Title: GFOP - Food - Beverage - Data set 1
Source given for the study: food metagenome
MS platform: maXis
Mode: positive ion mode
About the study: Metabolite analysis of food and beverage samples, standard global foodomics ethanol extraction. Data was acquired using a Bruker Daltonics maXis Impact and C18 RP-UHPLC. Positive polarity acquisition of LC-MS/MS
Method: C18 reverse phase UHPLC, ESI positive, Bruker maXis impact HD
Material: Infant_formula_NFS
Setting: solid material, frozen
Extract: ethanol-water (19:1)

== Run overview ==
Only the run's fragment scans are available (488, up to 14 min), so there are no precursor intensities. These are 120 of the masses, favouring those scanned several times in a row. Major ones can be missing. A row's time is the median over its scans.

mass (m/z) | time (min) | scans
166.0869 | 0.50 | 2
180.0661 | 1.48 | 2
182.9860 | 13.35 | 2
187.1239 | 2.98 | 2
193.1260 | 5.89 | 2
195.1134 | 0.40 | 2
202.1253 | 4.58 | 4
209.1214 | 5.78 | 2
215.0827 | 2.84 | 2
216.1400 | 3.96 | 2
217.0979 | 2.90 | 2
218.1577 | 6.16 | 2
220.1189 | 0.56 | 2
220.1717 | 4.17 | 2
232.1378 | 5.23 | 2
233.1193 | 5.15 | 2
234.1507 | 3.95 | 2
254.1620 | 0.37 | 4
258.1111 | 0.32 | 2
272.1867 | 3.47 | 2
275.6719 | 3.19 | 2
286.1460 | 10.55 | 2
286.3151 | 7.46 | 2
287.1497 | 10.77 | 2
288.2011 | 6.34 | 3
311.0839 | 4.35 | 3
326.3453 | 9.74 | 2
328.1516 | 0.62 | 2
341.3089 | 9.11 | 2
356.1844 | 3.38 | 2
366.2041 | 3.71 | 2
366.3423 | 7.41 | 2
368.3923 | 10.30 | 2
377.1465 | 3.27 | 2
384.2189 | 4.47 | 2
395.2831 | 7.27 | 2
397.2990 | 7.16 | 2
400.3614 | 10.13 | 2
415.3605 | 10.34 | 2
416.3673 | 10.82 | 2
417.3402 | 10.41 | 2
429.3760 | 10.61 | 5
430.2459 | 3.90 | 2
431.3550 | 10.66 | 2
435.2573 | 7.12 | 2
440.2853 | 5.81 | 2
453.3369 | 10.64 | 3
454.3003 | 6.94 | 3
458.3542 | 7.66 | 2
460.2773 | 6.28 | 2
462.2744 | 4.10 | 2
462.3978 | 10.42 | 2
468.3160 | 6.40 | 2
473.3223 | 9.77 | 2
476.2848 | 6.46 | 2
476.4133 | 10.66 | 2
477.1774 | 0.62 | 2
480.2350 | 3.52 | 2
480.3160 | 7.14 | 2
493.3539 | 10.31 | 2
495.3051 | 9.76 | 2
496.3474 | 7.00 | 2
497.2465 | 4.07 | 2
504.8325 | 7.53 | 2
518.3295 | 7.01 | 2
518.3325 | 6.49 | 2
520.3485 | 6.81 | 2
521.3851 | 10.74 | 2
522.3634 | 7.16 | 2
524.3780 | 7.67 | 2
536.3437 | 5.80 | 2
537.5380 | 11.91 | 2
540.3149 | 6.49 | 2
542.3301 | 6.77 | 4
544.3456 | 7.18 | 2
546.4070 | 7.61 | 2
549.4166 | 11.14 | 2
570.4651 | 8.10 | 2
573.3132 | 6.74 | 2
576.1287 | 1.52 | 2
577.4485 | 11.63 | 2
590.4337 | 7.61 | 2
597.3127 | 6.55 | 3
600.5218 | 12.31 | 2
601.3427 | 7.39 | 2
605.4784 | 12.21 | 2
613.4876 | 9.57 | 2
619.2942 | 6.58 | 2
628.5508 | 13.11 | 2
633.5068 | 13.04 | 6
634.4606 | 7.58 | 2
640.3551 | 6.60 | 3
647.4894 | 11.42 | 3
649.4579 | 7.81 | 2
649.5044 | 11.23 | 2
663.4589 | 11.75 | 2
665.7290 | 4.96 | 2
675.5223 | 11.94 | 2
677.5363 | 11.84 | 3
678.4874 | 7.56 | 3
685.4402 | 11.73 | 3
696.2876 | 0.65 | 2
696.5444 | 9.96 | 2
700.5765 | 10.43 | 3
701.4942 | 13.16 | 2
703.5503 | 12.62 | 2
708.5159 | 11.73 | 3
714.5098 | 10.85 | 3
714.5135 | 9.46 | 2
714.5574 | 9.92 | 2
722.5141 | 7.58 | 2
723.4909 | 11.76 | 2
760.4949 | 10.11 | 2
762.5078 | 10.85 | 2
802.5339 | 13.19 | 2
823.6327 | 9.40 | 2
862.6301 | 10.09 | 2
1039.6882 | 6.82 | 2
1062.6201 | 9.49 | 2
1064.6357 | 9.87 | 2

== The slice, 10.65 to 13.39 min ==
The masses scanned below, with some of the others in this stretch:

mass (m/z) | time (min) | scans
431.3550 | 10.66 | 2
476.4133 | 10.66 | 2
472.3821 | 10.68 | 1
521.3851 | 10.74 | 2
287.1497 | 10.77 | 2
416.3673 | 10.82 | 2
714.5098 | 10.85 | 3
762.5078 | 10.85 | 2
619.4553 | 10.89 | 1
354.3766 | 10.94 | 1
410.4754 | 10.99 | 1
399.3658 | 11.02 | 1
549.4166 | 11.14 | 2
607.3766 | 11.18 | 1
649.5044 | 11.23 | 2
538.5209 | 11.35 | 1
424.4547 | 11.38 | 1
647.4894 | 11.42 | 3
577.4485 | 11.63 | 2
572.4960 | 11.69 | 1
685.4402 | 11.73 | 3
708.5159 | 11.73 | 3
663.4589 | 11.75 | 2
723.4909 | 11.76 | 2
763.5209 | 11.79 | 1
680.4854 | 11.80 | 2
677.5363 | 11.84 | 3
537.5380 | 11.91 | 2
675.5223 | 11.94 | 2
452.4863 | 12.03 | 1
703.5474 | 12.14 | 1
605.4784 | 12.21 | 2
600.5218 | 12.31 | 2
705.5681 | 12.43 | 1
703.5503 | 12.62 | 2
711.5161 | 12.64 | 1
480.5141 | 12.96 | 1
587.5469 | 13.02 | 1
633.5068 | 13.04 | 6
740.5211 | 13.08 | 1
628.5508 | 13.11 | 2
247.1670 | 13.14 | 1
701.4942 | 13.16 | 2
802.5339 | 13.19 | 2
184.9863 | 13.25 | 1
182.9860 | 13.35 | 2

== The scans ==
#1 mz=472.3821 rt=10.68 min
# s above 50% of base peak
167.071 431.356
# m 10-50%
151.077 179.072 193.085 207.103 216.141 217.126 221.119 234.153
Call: Ion formula probably C30H50NO3+. A better scan would help confirm this.
Fragment ions:
  151.077 C9H11O2+
  167.071 C9H11O3+
  179.072 C10H11O3+
  193.085 C11H13O3+
  207.103 C12H15O3+
  216.141 C14H18NO+
  217.126 C14H17O2+
  221.119 C13H17O3+
  234.153 C14H20NO2+
  431.356 C28H47O3+

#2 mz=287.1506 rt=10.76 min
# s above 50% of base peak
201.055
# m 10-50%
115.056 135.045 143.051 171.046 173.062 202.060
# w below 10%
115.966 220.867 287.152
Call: Ion formula probably C17H20NO3+. What was isolated is the M+1 isotope of that ion.

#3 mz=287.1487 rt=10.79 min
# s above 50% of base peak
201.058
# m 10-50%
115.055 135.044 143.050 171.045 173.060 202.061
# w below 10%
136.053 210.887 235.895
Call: Ion formula probably C17H20NO3+. What was isolated is the M+1 isotope of that ion.

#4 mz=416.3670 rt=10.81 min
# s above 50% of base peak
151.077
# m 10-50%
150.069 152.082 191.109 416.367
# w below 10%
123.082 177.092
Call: Candidate ion formulas, none certain: C24H51NO2P+, score 0.32. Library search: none.

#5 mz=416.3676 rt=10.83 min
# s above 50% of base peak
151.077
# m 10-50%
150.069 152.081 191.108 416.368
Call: Candidate ion formulas, none certain: C26H46N3O+, score 0.11. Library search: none.

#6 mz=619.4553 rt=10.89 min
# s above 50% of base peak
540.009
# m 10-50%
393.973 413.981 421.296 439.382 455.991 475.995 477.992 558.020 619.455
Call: Ion formula probably C35H64NaO7+. A better scan would help confirm this. Much of the strong signal is not assigned to this ion.

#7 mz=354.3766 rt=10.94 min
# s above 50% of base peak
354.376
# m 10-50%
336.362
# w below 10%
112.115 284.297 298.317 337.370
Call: Ion C23H48NO+, likely [M+H]+ of C23H47NO; structure open.
Fragment ions:
  284.297 C18H38NO+
  336.362 C23H46N+
  354.376 precursor

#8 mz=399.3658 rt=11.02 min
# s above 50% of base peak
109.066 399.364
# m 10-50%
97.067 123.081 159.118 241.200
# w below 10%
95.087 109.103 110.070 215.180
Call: The ion is C28H47O+.
Fragment ions:
  95.087 C7H11+
  97.067 C6H9O+
  109.066 C7H9O+
  109.103 C8H13+
  123.081 C8H11O+
  159.118 C12H15+
  215.180 C16H23+
  399.364 precursor

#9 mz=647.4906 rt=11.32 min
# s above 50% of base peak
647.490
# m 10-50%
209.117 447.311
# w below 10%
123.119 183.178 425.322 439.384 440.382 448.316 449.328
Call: Ion formula probably C37H68NaO7+.
Fragment ions:
  123.119 C9H15+
  183.178 C12H23O+
  425.322 C23H46NaO5+
  439.384 C27H51O4+
  447.311 C25H44NaO5+
  647.490 precursor

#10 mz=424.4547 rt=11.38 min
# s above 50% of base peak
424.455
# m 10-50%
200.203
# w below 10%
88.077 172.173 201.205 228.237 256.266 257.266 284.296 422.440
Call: Ion C28H58NO+, likely [M+H]+ of C28H57NO; structure open.
Ranked candidates for C28H57NO [M+H]+:
  N-hexadecyldodecanamide, CCCCCCCCCCCCCCCCNC(=O)CCCCCCCCCCC (0.46)
  N-dodecylhexadecanamide, CCCCCCCCCCCCCCCC(=O)NCCCCCCCCCCCC (0.14)
  N-octadecyldecanamide, CCCCCCCCCCCCCCCCCCNC(=O)CCCCCCCCC (0.07)
  N-octylicosanamide, CCCCCCCCCCCCCCCCCCCC(=O)NCCCCCCCC (0.04)
  N-tetradecyltetradecanamide, CCCCCCCCCCCCCCNC(=O)CCCCCCCCCCCCC (0.03)
  other (0.26)
Fragment ions:
  88.077 C4H10NO+
  200.203 C12H26NO+
  256.266 C16H34NO+
  284.296 C18H38NO+
  424.455 precursor

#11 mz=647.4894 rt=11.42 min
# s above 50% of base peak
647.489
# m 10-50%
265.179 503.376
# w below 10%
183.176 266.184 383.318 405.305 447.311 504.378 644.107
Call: Ion formula probably C37H68NaO7+.
Fragment ions:
  183.176 C12H23O+
  405.305 C25H41O4+
  447.311 C25H44NaO5+
  503.376 C29H52NaO5+
  647.489 precursor

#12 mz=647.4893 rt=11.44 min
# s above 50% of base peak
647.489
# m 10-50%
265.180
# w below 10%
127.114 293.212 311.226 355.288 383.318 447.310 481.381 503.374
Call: Ion formula probably C37H68NaO7+.
Fragment ions:
  127.114 C8H15O+
  311.226 C18H31O4+
  355.288 C21H39O4+
  447.310 C25H44NaO5+
  503.374 C29H52NaO5+
  647.489 precursor

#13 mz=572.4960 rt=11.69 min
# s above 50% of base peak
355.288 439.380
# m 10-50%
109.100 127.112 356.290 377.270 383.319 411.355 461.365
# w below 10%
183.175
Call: Ion C33H66NO6+, likely [M+NH4]+ of C33H62O6; structure open. A better scan would help confirm this.
Fragment ions:
  127.112 C8H15O+
  183.175 C12H23O+
  355.288 C21H39O4+
  383.319 C23H43O4+
  439.380 C27H51O4+

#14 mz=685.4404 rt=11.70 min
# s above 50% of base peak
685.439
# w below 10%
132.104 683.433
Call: The ion is C42H63NaO4P+. Another ion of the same compound would help confirm this.

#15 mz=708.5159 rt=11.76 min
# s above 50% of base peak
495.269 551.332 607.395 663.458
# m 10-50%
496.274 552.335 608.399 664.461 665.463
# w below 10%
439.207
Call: Neutral losses: C2H7N to 663.458. Candidate ion formulas, none certain: C37H75NO9P+, score 0.09. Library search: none.

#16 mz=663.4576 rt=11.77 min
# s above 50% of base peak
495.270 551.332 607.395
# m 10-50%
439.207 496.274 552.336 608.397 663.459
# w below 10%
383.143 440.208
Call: [M+H]+, C42H63O4P, C(C)(C)(C)c1ccc(OP(=O)(Oc2ccc(C(C)(C)C)cc2C(C)(C)C)Oc2ccc(C(C)(C)C)cc2C(C)(C)C)c(C(C)(C)C)c1, Tris(2,4-di-tert-butylphenyl)phosphate [level 2].
Fragment ions:
  383.143 C22H24O4P+
  439.207 C26H32O4P+
  495.270 C30H40O4P+
  551.332 C34H48O4P+
  607.395 C38H56O4P+
  663.459 precursor

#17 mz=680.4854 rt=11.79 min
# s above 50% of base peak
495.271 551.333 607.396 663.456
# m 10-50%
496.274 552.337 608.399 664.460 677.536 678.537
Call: Comes out with scan 16, and the two masses fit one molecule, C42H63O4P, as [M+H]+ there and [M+NH4]+ here. So this ion is probably C42H67NO4P+.
Fragment ions:
  495.271 C30H40O4P+
  551.333 C34H48O4P+
  607.396 C38H56O4P+
  663.456 C42H64O4P+
  664.460 C41H63NO4P+

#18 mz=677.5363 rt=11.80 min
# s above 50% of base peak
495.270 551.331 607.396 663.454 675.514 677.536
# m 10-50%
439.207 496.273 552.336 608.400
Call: Ion formula probably C39H74NaO7+. Much of the strong signal is not assigned to this ion.

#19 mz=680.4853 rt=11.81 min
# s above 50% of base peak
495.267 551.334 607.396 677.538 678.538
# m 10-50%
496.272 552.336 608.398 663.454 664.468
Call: Comes out with scan 16, and the two masses fit one molecule, C42H63O4P, as [M+H]+ there and [M+NH4]+ here. The ion is then C42H67NO4P+.
Fragment ions:
  495.267 C30H40O4P+
  551.334 C34H48O4P+
  607.396 C38H56O4P+
  663.454 C42H64O4P+

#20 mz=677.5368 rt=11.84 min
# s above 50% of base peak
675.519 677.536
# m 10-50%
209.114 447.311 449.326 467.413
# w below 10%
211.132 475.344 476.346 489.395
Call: Ion formula probably C39H74NaO7+. A better scan would help confirm this.

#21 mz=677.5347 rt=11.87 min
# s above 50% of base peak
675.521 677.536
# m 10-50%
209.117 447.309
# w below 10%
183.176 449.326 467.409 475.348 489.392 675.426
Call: Ion formula probably C39H74NaO7+. A better scan would help confirm this.

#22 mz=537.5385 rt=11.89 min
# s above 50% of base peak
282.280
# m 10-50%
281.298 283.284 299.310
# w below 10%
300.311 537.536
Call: [M+H]+ of C34H68N2O2; a weak lead is N-[2-(hexadecanoylamino)ethyl]hexadecanamide, CCCCCCCCCCCCCCCC(=O)NCCNC(=O)CCCCCCCCCCCCCCC or something close to it.
Fragment ions:
  281.298 C18H37N2+
  282.280 C18H36NO+
  299.310 C18H39N2O+
  537.536 precursor

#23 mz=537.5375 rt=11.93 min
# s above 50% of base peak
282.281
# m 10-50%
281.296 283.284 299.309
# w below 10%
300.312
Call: [M+H]+ of C34H68N2O2; a weak lead is N-[2-(hexadecanoylamino)ethyl]hexadecanamide, CCCCCCCCCCCCCCCC(=O)NCCNC(=O)CCCCCCCCCCCCCCC or something close to it.
Fragment ions:
  281.296 C18H37N2+
  282.281 C18H36NO+
  299.309 C18H39N2O+

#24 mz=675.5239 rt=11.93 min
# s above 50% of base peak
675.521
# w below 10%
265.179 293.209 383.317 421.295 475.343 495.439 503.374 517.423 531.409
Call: Ion formula probably C39H72NaO7+.
Fragment ions:
  293.209 C16H30NaO3+
  475.343 C27H48NaO5+
  503.374 C29H52NaO5+
  531.409 C31H56NaO5+
  675.521 precursor

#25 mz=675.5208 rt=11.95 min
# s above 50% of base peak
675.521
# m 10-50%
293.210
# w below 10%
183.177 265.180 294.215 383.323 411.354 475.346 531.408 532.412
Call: Ion formula probably C39H72NaO7+.
Fragment ions:
  183.177 C12H23O+
  411.354 C25H47O4+
  475.346 C27H48NaO5+
  531.408 C31H56NaO5+
  675.521 precursor

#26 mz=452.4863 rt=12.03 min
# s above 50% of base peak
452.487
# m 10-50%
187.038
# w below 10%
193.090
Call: The ion is C30H62NO+. A better scan would help confirm this.

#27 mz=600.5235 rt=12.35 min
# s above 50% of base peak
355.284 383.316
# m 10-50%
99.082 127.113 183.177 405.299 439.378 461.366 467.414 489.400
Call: [M+NH4]+ of TG 32:0, C35H66O6 (rule-based lipid annotation). Only the total of carbons and double bonds is known.
Fragment ions:
  99.082 C6H11O+
  127.113 C8H15O+
  183.177 C12H23O+
  355.284 C21H39O4+
  383.316 C23H43O4+
  439.378 C27H51O4+
  467.414 C29H55O4+

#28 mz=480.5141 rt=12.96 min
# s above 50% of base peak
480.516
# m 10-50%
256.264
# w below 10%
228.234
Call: Ion formula probably C32H66NO+.
Ranked candidates for C32H65NO [M+H]+:
  N-octadecyltetradecanamide, CCCCCCCCCCCCCCCCCCNC(=O)CCCCCCCCCCCCC (0.21)
  N-hexadecylhexadecanamide, CCCCCCCCCCCCCCCCNC(=O)CCCCCCCCCCCCCCC (0.09)
  other (0.70)
Fragment ions:
  228.234 C14H30NO+
  256.264 C16H34NO+
  480.516 precursor

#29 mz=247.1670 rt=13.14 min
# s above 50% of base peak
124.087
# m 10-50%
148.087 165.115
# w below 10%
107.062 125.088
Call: Ion formula probably C12H19N6+.
Fragment ions:
  107.062 C6H7N2+
  124.087 C6H10N3+
  148.087 C8H10N3+
  165.115 C8H13N4+

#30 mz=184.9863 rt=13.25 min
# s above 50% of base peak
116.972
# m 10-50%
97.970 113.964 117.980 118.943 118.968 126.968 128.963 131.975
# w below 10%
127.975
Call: Likely inorganic or metal-containing ion.

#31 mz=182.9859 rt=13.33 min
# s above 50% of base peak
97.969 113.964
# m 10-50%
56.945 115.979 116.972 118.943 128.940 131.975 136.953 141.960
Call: Likely inorganic or metal-containing ion.

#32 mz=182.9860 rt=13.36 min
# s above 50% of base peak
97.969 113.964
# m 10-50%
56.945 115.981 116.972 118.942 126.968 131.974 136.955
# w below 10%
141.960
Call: Likely inorganic or metal-containing ion.

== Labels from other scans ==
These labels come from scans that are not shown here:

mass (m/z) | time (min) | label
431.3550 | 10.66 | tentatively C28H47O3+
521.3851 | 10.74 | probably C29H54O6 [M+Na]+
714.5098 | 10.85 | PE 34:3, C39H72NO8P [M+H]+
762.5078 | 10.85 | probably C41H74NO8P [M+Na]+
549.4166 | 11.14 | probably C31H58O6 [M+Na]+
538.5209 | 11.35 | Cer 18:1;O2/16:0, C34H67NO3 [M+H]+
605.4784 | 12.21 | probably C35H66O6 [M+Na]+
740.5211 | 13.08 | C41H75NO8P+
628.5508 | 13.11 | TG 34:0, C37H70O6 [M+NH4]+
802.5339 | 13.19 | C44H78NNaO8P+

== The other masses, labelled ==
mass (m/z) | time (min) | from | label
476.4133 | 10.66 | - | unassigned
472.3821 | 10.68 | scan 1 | tentatively C30H50NO3+
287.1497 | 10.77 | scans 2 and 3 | perhaps an isotope peak of C17H20NO3+
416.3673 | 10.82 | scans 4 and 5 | unassigned
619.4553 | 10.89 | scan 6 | tentatively C35H64NaO7+ (the spectrum may be mixed)
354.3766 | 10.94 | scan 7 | probably C23H47NO [M+H]+
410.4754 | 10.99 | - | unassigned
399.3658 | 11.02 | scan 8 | C28H47O+
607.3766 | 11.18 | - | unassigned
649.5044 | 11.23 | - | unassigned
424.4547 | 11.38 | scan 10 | probably C28H57NO [M+H]+
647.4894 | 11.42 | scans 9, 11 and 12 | tentatively C37H68NaO7+
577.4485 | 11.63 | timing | probably [M+Na]+ of the molecule that gives 572.4960 (C33H62O6)
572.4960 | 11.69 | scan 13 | probably C33H62O6 [M+NH4]+
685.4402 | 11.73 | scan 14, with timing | probably [M+Na]+ of the molecule that gives 663.4589 (putatively Tris(2,4-di-tert-butylphenyl)phosphate), usually a lab contaminant
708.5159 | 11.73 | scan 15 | unassigned
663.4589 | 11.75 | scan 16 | putatively Tris(2,4-di-tert-butylphenyl)phosphate, C42H63O4P [M+H]+, usually a lab contaminant
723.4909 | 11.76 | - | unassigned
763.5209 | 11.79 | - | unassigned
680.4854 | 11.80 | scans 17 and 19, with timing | probably [M+NH4]+ of the molecule that gives 663.4589 (putatively Tris(2,4-di-tert-butylphenyl)phosphate), usually a lab contaminant
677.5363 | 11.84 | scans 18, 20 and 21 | tentatively C39H74NaO7+ (the spectrum may be mixed)
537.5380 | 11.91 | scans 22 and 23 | tentatively N-[2-(hexadecanoylamino)ethyl]hexadecanamide or an isomer, C34H68N2O2 [M+H]+, usually a lab contaminant
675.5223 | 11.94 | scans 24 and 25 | tentatively C39H72NaO7+
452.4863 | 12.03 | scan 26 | probably C30H62NO+
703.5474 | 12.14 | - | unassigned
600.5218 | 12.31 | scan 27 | TG 32:0, C35H66O6 [M+NH4]+
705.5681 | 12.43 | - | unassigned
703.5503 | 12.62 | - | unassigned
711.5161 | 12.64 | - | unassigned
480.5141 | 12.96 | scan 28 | tentatively C32H66NO+
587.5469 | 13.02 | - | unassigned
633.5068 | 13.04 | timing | probably [M+Na]+ of the molecule that gives 628.5508 (TG 34:0)
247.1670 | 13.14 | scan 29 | tentatively C12H19N6+
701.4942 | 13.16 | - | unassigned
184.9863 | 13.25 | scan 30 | probably an inorganic or metal-containing ion
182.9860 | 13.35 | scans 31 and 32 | probably an inorganic or metal-containing ion

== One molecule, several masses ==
- At 11.69 min, 2 masses probably come from one molecule, C33H62O6: 572.4960 [M+NH4]+ and 577.4485 [M+Na]+.
- At 11.75 min, 3 masses probably come from one molecule, putatively Tris(2,4-di-tert-butylphenyl)phosphate (C42H63O4P), usually a lab contaminant: 663.4589 [M+H]+, 685.4402 [M+Na]+ and 680.4854 [M+NH4]+.
- At 13.11 min, 2 masses probably come from one molecule, TG 34:0 (C37H70O6): 628.5508 [M+NH4]+ and 633.5068 [M+Na]+.